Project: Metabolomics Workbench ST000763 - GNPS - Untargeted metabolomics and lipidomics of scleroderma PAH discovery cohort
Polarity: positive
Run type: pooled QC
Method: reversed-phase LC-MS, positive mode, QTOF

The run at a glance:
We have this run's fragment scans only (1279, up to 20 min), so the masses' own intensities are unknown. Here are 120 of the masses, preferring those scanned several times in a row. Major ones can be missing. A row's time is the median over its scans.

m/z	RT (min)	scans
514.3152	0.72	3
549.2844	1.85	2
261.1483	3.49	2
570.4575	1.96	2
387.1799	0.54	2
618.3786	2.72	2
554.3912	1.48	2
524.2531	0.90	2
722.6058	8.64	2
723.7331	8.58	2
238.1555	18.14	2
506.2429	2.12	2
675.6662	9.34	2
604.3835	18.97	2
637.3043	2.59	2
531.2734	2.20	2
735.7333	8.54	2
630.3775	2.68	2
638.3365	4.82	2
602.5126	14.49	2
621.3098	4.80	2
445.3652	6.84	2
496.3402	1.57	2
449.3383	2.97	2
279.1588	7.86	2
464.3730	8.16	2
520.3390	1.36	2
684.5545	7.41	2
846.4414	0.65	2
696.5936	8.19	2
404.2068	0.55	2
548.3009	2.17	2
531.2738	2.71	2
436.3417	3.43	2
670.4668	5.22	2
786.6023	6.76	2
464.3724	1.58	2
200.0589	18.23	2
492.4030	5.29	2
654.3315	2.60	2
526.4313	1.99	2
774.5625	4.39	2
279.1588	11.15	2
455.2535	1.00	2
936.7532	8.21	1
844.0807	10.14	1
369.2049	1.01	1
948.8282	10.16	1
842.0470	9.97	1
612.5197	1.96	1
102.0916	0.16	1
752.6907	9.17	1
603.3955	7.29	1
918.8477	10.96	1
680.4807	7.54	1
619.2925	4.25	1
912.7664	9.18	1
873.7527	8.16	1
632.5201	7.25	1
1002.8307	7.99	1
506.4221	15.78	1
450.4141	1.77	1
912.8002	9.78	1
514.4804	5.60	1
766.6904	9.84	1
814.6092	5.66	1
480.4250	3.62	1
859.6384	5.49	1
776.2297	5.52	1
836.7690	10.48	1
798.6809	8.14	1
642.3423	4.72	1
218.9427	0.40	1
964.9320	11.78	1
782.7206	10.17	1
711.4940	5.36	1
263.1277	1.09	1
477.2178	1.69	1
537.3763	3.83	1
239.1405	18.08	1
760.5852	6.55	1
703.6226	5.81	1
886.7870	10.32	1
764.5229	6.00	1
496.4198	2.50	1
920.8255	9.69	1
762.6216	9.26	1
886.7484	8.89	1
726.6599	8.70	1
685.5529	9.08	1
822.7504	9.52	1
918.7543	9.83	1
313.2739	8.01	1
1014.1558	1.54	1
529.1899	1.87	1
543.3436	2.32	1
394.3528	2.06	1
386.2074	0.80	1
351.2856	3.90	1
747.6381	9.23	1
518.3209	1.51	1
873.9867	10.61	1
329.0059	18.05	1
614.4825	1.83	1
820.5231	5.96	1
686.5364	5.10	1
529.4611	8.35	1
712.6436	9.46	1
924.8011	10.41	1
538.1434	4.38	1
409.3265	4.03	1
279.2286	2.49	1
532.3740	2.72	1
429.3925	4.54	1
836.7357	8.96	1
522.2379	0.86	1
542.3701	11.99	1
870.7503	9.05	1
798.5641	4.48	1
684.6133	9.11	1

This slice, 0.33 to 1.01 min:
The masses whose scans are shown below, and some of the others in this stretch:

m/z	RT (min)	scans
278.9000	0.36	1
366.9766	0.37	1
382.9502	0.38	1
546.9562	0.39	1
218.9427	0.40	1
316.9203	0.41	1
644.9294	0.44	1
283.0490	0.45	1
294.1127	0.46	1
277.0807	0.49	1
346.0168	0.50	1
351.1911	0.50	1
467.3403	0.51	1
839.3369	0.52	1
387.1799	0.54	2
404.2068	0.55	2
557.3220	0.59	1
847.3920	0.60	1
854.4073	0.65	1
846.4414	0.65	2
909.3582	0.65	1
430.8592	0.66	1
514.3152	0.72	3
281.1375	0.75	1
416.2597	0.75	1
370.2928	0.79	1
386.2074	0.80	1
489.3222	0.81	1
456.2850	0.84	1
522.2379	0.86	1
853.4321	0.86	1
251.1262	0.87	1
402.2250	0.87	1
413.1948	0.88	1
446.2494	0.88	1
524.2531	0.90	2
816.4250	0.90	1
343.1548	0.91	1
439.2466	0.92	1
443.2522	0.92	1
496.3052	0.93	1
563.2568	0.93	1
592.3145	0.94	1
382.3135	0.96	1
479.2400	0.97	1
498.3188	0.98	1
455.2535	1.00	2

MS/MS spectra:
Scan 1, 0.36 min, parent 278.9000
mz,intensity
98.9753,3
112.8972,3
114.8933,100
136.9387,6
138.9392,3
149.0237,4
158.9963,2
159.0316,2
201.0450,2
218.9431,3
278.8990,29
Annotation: Reads as inorganic or metal-containing ion.

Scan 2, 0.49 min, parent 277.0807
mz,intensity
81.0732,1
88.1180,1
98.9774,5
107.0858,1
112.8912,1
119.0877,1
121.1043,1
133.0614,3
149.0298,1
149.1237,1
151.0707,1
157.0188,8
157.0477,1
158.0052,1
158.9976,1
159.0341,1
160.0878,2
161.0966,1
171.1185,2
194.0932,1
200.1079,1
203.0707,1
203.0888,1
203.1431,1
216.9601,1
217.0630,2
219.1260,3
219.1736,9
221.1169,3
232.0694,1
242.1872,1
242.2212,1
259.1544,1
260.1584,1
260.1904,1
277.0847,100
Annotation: Small ions: 107.0858 C8H11+. No formula scored well. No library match.

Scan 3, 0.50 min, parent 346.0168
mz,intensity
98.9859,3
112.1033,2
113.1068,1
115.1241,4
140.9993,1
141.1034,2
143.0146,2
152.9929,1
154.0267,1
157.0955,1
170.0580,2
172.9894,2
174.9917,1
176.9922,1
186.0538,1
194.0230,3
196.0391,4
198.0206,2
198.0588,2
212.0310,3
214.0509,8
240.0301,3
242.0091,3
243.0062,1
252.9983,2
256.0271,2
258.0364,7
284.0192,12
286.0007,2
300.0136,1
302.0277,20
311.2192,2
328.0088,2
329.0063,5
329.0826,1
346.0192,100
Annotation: Reads as metal adduct ion.

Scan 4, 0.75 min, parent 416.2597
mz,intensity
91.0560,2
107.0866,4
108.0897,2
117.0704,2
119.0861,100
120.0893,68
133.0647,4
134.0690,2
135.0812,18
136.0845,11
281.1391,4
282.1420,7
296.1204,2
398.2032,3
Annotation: Small ions: 135.0812 C9H11O+, 119.0861 C9H11+. No formula scored well. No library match.

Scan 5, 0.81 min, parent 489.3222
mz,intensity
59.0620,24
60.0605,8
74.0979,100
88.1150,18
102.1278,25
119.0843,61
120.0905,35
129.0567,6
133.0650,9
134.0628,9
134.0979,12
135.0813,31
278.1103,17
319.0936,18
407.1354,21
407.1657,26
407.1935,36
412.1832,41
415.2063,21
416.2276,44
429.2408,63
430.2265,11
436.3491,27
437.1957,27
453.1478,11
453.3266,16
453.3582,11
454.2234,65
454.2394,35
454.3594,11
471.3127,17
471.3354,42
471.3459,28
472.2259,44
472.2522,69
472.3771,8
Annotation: Losses from the precursor: H2O to 471.3127. Small ions: 135.0813 C9H11O+, 102.1278 C6H16N+. No formula scored well. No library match.

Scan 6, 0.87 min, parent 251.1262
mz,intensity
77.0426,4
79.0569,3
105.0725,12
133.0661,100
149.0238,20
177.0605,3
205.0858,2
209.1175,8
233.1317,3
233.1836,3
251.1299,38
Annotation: Ion C14H19O4+, likely [M+H]+ of C14H18O4; structure open.

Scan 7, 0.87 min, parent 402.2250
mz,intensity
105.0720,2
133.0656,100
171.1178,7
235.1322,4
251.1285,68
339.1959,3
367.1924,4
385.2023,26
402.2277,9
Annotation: Fragment formulas: 385.2023 C23H29O5+, 251.1285 C14H19O4+, 171.1178 C13H15+, 133.0656 C9H9O+. Best ion formula, uncertain: C23H32NO5+.

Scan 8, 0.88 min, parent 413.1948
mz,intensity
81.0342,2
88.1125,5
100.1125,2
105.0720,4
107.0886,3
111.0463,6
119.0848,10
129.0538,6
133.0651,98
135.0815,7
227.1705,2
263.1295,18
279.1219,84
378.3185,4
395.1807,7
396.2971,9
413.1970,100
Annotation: Ion C24H29O6+, likely [M+H]+ of C24H28O6; structure open.

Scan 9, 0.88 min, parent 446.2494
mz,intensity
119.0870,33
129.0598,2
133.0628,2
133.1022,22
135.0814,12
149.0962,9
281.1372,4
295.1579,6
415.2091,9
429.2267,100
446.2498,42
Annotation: Small ions: 135.0814 C9H11O+, 133.1022 C10H13+. Formula candidates: C26H34F2NO3+ 0.20. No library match.

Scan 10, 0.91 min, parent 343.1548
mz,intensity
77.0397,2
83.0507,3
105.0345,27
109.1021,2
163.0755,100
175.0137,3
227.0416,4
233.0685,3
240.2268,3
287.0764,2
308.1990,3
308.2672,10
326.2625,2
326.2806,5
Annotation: Best ion formula, uncertain: C20H23O5+. This ion alone may not settle the call.

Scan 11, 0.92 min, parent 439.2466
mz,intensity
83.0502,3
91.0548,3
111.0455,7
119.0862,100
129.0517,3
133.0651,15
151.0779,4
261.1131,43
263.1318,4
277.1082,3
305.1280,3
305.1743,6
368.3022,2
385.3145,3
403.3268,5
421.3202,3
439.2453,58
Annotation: Fragment formulas: 305.1743 C18H25O4+, 261.1131 C15H17O4+, 133.0651 C9H9O+, 119.0862 C9H11+. Best ion formula, uncertain: C27H35O5+.

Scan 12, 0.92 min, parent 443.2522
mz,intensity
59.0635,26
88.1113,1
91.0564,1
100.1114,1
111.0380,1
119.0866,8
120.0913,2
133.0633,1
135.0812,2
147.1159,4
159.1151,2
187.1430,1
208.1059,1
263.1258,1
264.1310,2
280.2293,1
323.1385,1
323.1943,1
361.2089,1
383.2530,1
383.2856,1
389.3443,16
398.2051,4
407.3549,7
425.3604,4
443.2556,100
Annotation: Small ions: 135.0812 C9H11O+, 119.0866 C9H11+. No formula scored well. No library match.

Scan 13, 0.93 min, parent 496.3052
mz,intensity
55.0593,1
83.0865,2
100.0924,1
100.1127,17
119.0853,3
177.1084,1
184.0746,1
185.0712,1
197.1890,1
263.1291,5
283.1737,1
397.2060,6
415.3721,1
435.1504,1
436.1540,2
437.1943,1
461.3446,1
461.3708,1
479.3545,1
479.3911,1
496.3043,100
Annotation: Small ions: 119.0853 C9H11+, 100.1127 C6H14N+, 83.0865 C6H11+. No formula scored well. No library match.

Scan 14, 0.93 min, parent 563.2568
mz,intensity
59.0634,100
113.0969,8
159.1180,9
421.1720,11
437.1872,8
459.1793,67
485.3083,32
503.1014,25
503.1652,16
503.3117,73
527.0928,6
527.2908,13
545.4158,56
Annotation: Small ions: 159.1180 C12H15+, 113.0969 C7H13O+. No formula scored well. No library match.

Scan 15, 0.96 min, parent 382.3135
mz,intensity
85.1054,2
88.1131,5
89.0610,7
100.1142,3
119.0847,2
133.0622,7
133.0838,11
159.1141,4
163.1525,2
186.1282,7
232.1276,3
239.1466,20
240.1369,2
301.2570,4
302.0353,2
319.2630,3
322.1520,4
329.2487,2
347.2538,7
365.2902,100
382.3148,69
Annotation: Ion C19H44NO6+, likely [M+NH4]+ of C19H40O6; structure open. This scan alone may not settle the call.
Chance of each structure for C19H40O6 [M+NH4]+:
  CC(C)CCCCCCOCCOCCOCCOCCOCCO 6%
  3,6,9,12,15-Pentaoxatetracosan-1-ol, CCCCCCCCCOCCOCCOCCOCCOCCO 4%
  CCC(C)CCCCCOCCOCCOCCOCCOCCO 4%
  none of these 86%

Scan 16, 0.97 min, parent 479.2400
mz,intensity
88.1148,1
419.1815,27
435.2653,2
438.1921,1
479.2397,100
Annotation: Best ion formula, uncertain: C27H36NaO6+. This scan alone may not settle the call.

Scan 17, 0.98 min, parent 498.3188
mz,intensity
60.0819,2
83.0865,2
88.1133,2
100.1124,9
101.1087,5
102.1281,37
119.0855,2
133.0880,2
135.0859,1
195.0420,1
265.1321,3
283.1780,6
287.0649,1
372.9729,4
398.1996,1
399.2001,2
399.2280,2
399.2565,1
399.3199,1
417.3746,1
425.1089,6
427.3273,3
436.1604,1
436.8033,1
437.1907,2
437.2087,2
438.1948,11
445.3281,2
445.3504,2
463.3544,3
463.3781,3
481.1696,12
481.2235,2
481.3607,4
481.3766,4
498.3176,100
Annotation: Small ions: 119.0855 C9H11+, 102.1281 C6H16N+, 100.1124 C6H14N+, 88.1133 C5H14N+, 60.0819 C3H10N+. No formula scored well. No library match.

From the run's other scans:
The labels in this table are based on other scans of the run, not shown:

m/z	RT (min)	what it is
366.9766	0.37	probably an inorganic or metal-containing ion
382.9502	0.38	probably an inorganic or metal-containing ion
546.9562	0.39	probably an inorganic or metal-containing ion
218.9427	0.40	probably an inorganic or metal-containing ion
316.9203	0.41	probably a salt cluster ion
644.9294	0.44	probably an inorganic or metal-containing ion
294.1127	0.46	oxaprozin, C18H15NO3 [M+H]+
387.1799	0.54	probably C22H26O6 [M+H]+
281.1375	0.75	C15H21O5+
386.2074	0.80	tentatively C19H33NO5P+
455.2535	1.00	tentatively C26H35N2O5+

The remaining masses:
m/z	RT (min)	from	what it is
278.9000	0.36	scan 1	probably an inorganic or metal-containing ion
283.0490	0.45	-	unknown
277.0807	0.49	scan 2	unknown
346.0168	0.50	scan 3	probably a metal adduct ion
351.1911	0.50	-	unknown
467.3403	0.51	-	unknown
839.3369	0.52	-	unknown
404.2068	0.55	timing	probably [M+NH4]+ of the molecule that gives 387.1799 (C22H26O6)
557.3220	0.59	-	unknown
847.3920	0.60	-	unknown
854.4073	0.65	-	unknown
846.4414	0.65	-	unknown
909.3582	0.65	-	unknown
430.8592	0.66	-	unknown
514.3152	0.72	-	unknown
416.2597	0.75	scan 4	unknown
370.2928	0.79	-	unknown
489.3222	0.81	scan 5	unknown
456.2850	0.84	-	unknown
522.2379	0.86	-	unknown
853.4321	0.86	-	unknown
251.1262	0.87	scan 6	probably C14H18O4 [M+H]+
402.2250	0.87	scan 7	tentatively C23H32NO5+
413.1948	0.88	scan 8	probably C24H28O6 [M+H]+
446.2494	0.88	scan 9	unknown
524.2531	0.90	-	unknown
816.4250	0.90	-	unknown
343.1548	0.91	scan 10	tentatively C20H23O5+
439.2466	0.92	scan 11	tentatively C27H35O5+
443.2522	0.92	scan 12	unknown
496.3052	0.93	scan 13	unknown
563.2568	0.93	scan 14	unknown
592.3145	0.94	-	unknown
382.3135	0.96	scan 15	probably C19H40O6 [M+NH4]+
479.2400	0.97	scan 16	tentatively C27H36NaO6+
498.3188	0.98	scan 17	unknown

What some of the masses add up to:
- At 0.54 min, 2 masses probably come from one molecule, C22H26O6: 387.1799 [M+H]+ and 404.2068 [M+NH4]+.